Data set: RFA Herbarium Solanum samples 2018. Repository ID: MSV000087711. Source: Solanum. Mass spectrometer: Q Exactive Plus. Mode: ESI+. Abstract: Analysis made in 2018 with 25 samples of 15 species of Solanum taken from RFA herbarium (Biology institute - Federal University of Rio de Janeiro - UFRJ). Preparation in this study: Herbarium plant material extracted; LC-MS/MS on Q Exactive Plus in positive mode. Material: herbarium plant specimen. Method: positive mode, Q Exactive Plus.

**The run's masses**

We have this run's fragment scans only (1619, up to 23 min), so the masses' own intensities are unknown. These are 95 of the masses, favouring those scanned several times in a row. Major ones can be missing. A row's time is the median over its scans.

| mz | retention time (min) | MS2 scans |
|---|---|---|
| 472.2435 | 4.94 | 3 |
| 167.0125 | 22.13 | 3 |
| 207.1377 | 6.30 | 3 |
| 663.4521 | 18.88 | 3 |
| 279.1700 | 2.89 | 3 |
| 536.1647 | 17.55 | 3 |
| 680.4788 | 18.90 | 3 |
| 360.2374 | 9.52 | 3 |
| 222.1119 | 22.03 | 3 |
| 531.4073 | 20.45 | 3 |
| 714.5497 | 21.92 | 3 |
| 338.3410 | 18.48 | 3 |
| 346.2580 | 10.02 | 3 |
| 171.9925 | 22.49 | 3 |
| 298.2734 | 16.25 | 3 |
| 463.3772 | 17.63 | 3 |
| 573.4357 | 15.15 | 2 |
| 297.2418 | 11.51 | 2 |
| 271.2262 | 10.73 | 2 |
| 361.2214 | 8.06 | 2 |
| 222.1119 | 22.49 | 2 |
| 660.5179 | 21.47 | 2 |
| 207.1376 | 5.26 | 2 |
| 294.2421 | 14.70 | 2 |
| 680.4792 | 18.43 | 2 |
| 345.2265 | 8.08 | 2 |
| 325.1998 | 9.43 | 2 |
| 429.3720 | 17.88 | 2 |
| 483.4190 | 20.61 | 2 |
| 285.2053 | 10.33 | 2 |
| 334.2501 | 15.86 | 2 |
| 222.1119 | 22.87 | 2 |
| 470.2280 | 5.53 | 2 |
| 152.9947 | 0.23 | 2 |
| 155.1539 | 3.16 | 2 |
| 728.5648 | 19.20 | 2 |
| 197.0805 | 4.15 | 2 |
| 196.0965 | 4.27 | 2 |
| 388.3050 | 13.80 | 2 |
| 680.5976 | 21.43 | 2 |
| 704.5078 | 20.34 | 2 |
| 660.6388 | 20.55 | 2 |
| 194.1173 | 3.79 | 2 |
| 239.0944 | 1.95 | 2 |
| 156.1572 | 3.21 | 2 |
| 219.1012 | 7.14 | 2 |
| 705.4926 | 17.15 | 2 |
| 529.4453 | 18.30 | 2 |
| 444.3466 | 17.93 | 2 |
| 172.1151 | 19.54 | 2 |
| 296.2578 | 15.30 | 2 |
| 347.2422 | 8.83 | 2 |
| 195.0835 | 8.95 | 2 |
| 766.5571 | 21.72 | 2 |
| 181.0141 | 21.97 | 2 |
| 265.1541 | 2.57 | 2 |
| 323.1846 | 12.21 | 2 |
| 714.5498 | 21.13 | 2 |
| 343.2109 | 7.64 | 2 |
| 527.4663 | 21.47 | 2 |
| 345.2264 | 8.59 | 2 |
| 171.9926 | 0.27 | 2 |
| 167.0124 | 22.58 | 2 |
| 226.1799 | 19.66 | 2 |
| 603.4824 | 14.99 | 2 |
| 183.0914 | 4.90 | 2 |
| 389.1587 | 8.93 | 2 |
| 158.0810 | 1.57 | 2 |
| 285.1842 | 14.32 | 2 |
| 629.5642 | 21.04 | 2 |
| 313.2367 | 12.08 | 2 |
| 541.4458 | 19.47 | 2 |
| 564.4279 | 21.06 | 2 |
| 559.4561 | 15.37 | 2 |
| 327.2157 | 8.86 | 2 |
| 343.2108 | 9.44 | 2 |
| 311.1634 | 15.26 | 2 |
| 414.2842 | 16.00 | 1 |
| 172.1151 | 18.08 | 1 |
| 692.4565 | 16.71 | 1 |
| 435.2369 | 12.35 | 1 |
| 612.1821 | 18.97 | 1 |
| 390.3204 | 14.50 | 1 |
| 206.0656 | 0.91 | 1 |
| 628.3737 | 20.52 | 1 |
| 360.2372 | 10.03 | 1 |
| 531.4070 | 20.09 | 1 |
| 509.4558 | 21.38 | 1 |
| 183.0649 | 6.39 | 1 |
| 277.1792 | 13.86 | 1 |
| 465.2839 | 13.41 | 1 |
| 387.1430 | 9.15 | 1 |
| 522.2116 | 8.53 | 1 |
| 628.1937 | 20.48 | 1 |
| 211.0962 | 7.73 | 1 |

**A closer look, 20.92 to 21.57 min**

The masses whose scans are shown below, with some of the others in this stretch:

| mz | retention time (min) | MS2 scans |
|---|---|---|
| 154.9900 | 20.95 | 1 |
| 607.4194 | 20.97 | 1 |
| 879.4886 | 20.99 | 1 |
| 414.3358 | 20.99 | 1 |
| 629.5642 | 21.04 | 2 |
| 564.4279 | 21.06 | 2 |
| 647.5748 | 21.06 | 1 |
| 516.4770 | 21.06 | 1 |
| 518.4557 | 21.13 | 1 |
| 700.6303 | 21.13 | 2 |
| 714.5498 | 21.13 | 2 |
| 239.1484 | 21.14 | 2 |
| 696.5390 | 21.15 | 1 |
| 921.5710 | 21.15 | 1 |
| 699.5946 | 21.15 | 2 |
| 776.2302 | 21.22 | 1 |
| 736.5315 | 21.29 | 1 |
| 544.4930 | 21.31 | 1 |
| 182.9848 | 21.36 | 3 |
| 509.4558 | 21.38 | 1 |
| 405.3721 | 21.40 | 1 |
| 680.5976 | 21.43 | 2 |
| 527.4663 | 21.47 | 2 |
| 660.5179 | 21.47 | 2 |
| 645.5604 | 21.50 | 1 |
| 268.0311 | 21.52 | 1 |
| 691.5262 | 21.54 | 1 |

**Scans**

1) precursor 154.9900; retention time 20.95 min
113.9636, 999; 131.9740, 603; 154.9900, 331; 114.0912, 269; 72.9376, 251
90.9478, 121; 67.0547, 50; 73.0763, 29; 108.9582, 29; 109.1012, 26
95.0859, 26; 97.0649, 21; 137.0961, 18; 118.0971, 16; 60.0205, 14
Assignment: Likely inorganic or metal-containing ion. Estimated probability 0.80.

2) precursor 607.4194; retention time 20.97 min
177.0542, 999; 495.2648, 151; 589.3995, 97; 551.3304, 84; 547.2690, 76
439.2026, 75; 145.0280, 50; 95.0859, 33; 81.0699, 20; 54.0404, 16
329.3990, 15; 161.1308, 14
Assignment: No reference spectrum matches. Ranked ion formulas (unconfirmed): C35H59O8+, score 0.29.

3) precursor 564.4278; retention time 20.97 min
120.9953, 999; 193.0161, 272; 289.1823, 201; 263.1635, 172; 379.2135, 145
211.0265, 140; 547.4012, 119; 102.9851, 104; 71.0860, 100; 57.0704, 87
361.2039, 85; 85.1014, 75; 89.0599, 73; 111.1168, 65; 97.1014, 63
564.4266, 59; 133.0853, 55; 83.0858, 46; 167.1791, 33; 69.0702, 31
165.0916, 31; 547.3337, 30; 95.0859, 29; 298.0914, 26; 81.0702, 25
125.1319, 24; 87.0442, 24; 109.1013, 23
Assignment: Composition C30H62NO6S+; not identified further. Estimated probability 0.98. Class: Carboxylic acids and derivatives.
Peaks:
  57.0704 = C4H9+
  71.0860 = C5H11+
  83.0858 = C6H11+
  85.1014 = C6H13+
  97.1014 = C7H13+
  102.9851 = C3H3O2S+
  111.1168 = C8H15+
  120.9953 = C3H5O3S+
  193.0161 = C6H9O5S+
  211.0265 = C6H11O6S+
  263.1635 = C16H23O3+
  289.1823 = C15H29O3S+
  379.2135 = C18H35O6S+ (C12H27N lost)
  547.4012 = C30H59O6S+ (NH3 lost)
  564.4266 = C30H62NO6S+ (precursor)

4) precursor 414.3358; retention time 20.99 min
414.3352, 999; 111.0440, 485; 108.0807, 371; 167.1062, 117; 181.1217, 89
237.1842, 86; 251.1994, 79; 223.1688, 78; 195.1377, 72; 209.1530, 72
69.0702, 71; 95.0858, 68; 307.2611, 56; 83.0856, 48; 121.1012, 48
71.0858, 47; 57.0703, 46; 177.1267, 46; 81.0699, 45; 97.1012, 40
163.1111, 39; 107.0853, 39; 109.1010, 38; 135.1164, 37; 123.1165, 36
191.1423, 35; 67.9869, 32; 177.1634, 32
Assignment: Composition C27H44NO2+; not identified further. Estimated probability 0.97.
Peaks:
  57.0703 = C4H9+
  69.0702 = C5H9+
  71.0858 = C5H11+
  81.0699 = C6H9+
  83.0856 = C6H11+
  95.0858 = C7H11+
  97.1012 = C7H13+
  107.0853 = C8H11+
  108.0807 = C7H10N+
  109.1010 = C8H13+
  111.0440 = C6H7O2+
  121.1012 = C9H13+
  123.1165 = C9H15+
  135.1164 = C10H15+
  163.1111 = C11H15O+
  167.1062 = C10H15O2+
  177.1267 = C12H17O+
  177.1634 = C13H21+
  181.1217 = C11H17O2+
  191.1423 = C13H19O+
  195.1377 = C12H19O2+
  209.1530 = C13H21O2+
  223.1688 = C14H23O2+ (C13H21N lost)
  237.1842 = C15H25O2+ (C12H19N lost)
  251.1994 = C16H27O2+ (C11H17N lost)
  414.3352 = C27H44NO2+ (precursor)

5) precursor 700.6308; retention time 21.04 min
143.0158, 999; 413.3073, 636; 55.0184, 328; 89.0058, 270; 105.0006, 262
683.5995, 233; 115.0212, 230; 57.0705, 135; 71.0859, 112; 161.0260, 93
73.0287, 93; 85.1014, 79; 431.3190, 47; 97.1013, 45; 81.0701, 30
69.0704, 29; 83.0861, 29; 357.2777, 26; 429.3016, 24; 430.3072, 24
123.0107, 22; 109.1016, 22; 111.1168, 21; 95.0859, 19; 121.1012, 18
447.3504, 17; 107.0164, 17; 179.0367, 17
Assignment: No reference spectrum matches. Formula: undetermined. By mass alone: 85.1014 C6H13+, 73.0287 C3H5O2+, 71.0859 C5H11+.

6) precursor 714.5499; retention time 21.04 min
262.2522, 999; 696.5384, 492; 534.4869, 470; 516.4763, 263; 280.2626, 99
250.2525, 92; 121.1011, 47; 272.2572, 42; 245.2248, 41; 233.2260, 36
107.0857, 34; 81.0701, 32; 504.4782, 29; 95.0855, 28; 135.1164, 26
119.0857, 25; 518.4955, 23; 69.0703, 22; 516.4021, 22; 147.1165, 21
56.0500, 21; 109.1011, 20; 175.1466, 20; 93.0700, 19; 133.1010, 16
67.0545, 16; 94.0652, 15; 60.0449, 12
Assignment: C40H76NO9+; most likely C40H75NO9 as [M+H]+. No structure assigned. Estimated probability 0.96. Class: Sphingolipids.
Peaks:
  121.1011 = C9H13+
  250.2525 = C17H32N+
  262.2522 = C18H32N+
  272.2572 = C16H34NO2+
  280.2626 = C18H34NO+
  516.4763 = C34H62NO2+ (C6H14O7 lost)
  534.4869 = C34H64NO3+ (C6H12O6 lost)
  696.5384 = C40H74NO8+ (H2O lost)

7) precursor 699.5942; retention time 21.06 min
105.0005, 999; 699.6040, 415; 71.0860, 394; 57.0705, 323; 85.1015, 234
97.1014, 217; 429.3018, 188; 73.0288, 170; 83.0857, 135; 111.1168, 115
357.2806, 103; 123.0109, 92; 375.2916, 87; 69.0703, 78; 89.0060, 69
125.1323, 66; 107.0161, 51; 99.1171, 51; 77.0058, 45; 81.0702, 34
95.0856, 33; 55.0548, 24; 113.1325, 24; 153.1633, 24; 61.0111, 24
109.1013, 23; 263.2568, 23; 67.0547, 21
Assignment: C42H83O5S+; most likely C42H82O5S as [M+H]+. No structure assigned. Estimated probability 0.70.
Peaks:
  57.0705 = C4H9+
  69.0703 = C5H9+
  71.0860 = C5H11+
  73.0288 = C3H5O2+
  77.0058 = C2H5OS+
  83.0857 = C6H11+
  85.1015 = C6H13+
  89.0060 = C3H5OS+
  97.1014 = C7H13+
  99.1171 = C7H15+
  105.0005 = C3H5O2S+
  107.0161 = C3H7O2S+
  111.1168 = C8H15+
  123.0109 = C3H7O3S+
  125.1323 = C9H17+
  357.2806 = C21H41O2S+
  375.2916 = C21H43O3S+
  429.3018 = C24H45O4S+
Candidates for C42H82O5S [M+H]+, with the chance of each:
  octadecyl 3-(3-octadecoxy-3-oxopropyl)sulfinylpropanoate, CCCCCCCCCCCCCCCCCCOC(=O)CCS(=O)CCC(=O)OCCCCCCCCCCCCCCCCCC: 0.26
  other: 0.74

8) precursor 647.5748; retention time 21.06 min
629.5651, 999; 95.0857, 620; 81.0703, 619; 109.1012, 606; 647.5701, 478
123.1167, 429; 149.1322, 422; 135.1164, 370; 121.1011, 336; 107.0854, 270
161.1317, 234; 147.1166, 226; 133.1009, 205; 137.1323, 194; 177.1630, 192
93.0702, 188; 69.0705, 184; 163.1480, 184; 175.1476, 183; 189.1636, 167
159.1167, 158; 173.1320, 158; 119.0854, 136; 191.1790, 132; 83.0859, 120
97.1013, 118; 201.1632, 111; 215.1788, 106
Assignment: Precursor ion composition C45H75O2+; no structure assigned.
Peaks:
  69.0705 = C5H9+
  81.0703 = C6H9+
  83.0859 = C6H11+
  93.0702 = C7H9+
  95.0857 = C7H11+
  97.1013 = C7H13+
  107.0854 = C8H11+
  109.1012 = C8H13+
  119.0854 = C9H11+
  121.1011 = C9H13+
  123.1167 = C9H15+
  133.1009 = C10H13+
  135.1164 = C10H15+
  137.1323 = C10H17+
  147.1166 = C11H15+
  149.1322 = C11H17+
  159.1167 = C12H15+
  161.1317 = C12H17+
  163.1480 = C12H19+
  173.1320 = C13H17+
  175.1476 = C13H19+
  177.1630 = C13H21+
  189.1636 = C14H21+
  191.1790 = C14H23+
  201.1632 = C15H21+
  215.1788 = C16H23+
  629.5651 = C45H73O+ (H2O lost)
  647.5701 = C45H75O2+ (precursor)

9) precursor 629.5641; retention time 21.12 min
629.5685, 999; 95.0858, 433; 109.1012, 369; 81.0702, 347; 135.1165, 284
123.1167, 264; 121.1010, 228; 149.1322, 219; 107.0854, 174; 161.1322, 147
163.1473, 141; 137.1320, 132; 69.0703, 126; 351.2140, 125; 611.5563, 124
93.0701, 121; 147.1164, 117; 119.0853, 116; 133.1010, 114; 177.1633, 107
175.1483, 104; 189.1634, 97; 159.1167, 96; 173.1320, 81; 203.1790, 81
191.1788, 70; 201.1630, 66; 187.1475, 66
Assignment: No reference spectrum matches. Ranked ion formulas (unconfirmed): C45H73O+, score 0.90. The first would be C45H72O as [M+H]+. Assuming C45H73O+: assigned ions: 203.1790 C15H23+, 201.1630 C15H21+, 191.1788 C14H23+, 189.1634 C14H21+, 187.1475 C14H19+, 177.1633 C13H21+, 175.1483 C13H19+, 173.1320 C13H17+, 163.1473 C12H19+, 161.1322 C12H17+, 159.1167 C12H15+, 149.1322 C11H17+, 147.1164 C11H15+, 137.1320 C10H17+, 135.1165 C10H15+, 133.1010 C10H13+, 123.1167 C9H15+, 121.1010 C9H13+, 119.0853 C9H11+, 109.1012 C8H13+, 107.0854 C8H11+, 95.0858 C7H11+, 93.0701 C7H9+, 81.0702 C6H9+, 69.0703 C5H9+.

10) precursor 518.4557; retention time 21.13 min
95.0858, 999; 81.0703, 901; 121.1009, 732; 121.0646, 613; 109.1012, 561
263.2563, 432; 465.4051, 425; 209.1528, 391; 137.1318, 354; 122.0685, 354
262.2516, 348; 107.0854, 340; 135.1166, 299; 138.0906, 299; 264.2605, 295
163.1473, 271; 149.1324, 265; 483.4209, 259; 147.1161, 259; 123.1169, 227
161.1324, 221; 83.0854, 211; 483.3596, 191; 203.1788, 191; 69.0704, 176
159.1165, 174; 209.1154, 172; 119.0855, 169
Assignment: Best ion formula, uncertain: C33H60NO3+. Estimated probability 0.78.
Peaks:
  69.0704 = C5H9+
  81.0703 = C6H9+
  83.0854 = C6H11+
  95.0858 = C7H11+
  107.0854 = C8H11+
  109.1012 = C8H13+
  119.0855 = C9H11+
  121.0646 = C8H9O+
  121.1009 = C9H13+
  123.1169 = C9H15+
  135.1166 = C10H15+
  137.1318 = C10H17+
  138.0906 = C8H12NO+
  147.1161 = C11H15+
  149.1324 = C11H17+
  159.1165 = C12H15+
  161.1324 = C12H17+
  163.1473 = C12H19+
  203.1788 = C15H23+
  209.1528 = C13H21O2+
  262.2516 = C18H32N+

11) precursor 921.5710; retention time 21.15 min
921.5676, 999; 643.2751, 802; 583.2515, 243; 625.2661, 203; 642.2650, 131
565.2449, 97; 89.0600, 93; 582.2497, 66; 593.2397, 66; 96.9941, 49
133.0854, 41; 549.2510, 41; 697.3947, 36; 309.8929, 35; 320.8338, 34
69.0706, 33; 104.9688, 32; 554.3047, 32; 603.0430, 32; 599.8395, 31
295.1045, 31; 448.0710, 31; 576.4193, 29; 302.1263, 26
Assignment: Best ion formula, uncertain: C55H77N4O8+. Estimated probability 0.57.
Peaks:
  69.0706 = C5H9+
  565.2449 = C33H33N4O5+
  582.2497 = C35H36NO7+
  593.2397 = C34H33N4O6+
  625.2661 = C35H37N4O7+
  643.2751 = C35H39N4O8+
  697.3947 = C41H53N4O6+
  921.5676 = C55H77N4O8+ (precursor)

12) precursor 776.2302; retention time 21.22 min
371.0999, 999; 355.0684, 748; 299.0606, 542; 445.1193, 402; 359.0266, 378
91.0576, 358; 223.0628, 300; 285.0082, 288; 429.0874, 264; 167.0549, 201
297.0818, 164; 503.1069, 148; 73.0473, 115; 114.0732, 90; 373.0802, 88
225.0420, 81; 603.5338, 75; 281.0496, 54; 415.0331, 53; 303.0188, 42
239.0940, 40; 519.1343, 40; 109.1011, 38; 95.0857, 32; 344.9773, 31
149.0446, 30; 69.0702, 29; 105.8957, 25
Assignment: Likely siloxane background ion. Estimated probability 0.95.

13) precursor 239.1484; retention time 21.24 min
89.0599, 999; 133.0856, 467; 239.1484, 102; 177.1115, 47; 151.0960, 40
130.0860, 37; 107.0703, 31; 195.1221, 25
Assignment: [M+H]+ of C10H22O6, probably pentaethylene glycol, OCCOCCOCCOCCOCCO. Estimated probability 0.90.
Peaks:
  89.0599 = C4H9O2+ (piece *CCOCCO)
  133.0856 = C6H13O3+ (piece *CCOCCOCCO)
  151.0960 = C6H15O4+ (piece *OCCOCCOCCO)
  177.1115 = C8H17O4+ (piece *CCOCCOCCOCCO)
  239.1484 = C10H23O6+ (precursor)
Candidates for C10H22O6 [M+H]+, with the chance of each:
  pentaethylene glycol, OCCOCCOCCOCCOCCO: 0.90
  other: 0.10

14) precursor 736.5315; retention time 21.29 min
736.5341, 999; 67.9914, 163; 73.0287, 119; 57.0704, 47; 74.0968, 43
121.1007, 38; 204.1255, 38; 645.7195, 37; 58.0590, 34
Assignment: Composition C40H75NNaO9+; not identified further. Another ion of the same compound would help confirm this.

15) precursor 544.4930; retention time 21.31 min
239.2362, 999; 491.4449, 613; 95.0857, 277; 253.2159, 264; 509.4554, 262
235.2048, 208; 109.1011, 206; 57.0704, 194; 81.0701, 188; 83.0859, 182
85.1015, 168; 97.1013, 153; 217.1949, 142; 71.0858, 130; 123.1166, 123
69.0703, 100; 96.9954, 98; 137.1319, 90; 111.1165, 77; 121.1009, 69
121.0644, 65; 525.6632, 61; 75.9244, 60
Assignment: C32H66NO5+; most likely C32H62O5 as [M+NH4]+. No structure assigned. Estimated probability 0.99.
Peaks:
  57.0704 = C4H9+
  69.0703 = C5H9+
  71.0858 = C5H11+
  81.0701 = C6H9+
  83.0859 = C6H11+
  85.1015 = C6H13+
  95.0857 = C7H11+
  97.1013 = C7H13+
  109.1011 = C8H13+
  111.1165 = C8H15+
  121.0644 = C8H9O+
  121.1009 = C9H13+
  123.1166 = C9H15+
  137.1319 = C10H17+
  217.1949 = C16H25+
  235.2048 = C16H27O+
  239.2362 = C16H31O+
  253.2159 = C16H29O2+
  491.4449 = C32H59O3+ (2 H2O + NH3 lost)
  509.4554 = C32H61O4+ (H2O + NH3 lost)

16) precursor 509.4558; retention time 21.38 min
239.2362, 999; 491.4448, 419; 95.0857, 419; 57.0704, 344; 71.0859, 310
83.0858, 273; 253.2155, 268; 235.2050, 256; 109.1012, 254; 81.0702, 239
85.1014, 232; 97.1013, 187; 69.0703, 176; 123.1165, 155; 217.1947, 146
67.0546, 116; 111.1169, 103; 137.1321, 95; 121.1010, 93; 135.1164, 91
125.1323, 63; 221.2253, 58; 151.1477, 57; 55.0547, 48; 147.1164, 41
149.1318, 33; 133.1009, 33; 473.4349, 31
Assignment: Appears at about the same time as scan 15, and together they fit one molecule, C32H62O5, as [M+NH4]+ there and [M+H-H2O]+ here. So this ion is probably C32H61O4+.
Peaks:
  55.0547 = C4H7+
  57.0704 = C4H9+
  67.0546 = C5H7+
  69.0703 = C5H9+
  71.0859 = C5H11+
  81.0702 = C6H9+
  83.0858 = C6H11+
  85.1014 = C6H13+
  95.0857 = C7H11+
  97.1013 = C7H13+
  109.1012 = C8H13+
  111.1169 = C8H15+
  121.1010 = C9H13+
  123.1165 = C9H15+
  125.1323 = C9H17+
  135.1164 = C10H15+
  137.1321 = C10H17+
  147.1164 = C11H15+
  151.1477 = C11H19+
  217.1947 = C16H25+
  221.2253 = C16H29+
  235.2050 = C16H27O+
  239.2362 = C16H31O+
  253.2155 = C16H29O2+
  491.4448 = C32H59O3+ (H2O lost)

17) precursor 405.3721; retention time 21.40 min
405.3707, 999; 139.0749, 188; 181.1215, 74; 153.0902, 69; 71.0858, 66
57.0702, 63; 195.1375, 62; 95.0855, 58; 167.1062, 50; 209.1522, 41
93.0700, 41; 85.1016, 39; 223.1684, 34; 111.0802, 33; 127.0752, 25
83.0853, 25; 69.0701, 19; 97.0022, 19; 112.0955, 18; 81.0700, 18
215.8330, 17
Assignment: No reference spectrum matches. Formula: undetermined. By mass alone: 127.0752 C7H11O2+, 111.0802 C7H11O+, 95.0855 C7H11+, 93.0700 C7H9+, 83.0853 C6H11+, 81.0700 C6H9+, 71.0858 C5H11+, 69.0701 C5H9+, 57.0702 C4H9+.

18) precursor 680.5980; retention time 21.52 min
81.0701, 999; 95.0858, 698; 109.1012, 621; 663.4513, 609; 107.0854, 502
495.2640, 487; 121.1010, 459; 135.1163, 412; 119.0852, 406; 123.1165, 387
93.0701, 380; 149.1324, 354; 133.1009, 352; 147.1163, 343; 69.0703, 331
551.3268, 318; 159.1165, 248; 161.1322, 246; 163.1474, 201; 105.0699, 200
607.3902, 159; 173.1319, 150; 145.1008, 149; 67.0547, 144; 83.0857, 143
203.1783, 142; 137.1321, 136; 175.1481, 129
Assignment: Best ion formula, uncertain: C45H78NO3+. This scan alone may not settle the call. Estimated probability 0.70.
Peaks:
  67.0547 = C5H7+
  69.0703 = C5H9+
  81.0701 = C6H9+
  83.0857 = C6H11+
  93.0701 = C7H9+
  95.0858 = C7H11+
  105.0699 = C8H9+
  107.0854 = C8H11+
  109.1012 = C8H13+
  119.0852 = C9H11+
  121.1010 = C9H13+
  123.1165 = C9H15+
  133.1009 = C10H13+
  135.1163 = C10H15+
  137.1321 = C10H17+
  145.1008 = C11H13+
  147.1163 = C11H15+
  149.1324 = C11H17+
  159.1165 = C12H15+
  161.1322 = C12H17+
  163.1474 = C12H19+
  173.1319 = C13H17+
  175.1481 = C13H19+
  203.1783 = C15H23+

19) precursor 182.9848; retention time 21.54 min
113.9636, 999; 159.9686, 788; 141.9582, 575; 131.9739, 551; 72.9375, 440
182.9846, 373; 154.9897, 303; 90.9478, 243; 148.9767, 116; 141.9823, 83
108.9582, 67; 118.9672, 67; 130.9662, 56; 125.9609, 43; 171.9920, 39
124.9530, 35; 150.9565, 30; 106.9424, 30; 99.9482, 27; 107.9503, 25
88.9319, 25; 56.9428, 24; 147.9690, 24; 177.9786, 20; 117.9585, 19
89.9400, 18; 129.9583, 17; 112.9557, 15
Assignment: Likely inorganic or metal-containing ion. Estimated probability 0.80.

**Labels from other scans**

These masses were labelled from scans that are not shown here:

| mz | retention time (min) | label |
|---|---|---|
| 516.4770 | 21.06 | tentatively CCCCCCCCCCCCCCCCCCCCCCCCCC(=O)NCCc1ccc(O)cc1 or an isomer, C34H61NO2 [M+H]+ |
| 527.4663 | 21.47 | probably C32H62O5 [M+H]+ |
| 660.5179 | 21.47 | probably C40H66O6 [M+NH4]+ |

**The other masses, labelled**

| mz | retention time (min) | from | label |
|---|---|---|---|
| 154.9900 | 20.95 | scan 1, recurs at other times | probably an inorganic or metal-containing ion (perhaps background, or a peak's tail) |
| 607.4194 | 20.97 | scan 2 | unlabelled |
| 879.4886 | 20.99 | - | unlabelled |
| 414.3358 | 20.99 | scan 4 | C27H44NO2+ |
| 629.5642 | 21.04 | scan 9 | unlabelled |
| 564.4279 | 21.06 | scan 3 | C30H62NO6S+ |
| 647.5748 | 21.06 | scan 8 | C45H75O2+ |
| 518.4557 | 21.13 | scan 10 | tentatively C33H60NO3+ |
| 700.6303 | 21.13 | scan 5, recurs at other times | unlabelled (perhaps background, or a peak's tail) |
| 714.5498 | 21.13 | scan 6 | probably C40H75NO9 [M+H]+ |
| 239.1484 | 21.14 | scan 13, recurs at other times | likely pentaethylene glycol, C10H22O6 [M+H]+, usually a lab contaminant (perhaps background, or a peak's tail) |
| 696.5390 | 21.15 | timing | probably [M+H-H2O]+ of the molecule that gives 714.5498 (C40H75NO9) |
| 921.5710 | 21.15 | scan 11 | tentatively C55H77N4O8+ |
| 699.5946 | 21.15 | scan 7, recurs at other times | probably C42H82O5S [M+H]+ (perhaps background, or a peak's tail) |
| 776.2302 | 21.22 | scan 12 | probably a siloxane background ion |
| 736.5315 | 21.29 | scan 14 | probably C40H75NNaO9+ |
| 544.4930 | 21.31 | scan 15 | probably C32H62O5 [M+NH4]+ |
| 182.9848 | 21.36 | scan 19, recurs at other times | probably an inorganic or metal-containing ion (perhaps background, or a peak's tail) |
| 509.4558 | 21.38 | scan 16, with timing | probably [M+H-H2O]+ of the molecule that gives 544.4930 (C32H62O5) |
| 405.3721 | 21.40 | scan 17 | unlabelled |
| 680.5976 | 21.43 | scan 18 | tentatively C45H78NO3+ |
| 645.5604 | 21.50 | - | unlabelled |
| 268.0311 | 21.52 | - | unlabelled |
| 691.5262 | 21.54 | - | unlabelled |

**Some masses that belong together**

- At 21.13 min, 2 masses probably come from one molecule, C40H75NO9: 714.5498 [M+H]+ and 696.5390 [M+H-H2O]+.
- At 21.31 min, 2 masses probably come from one molecule, C32H62O5: 544.4930 [M+NH4]+ and 509.4558 [M+H-H2O]+.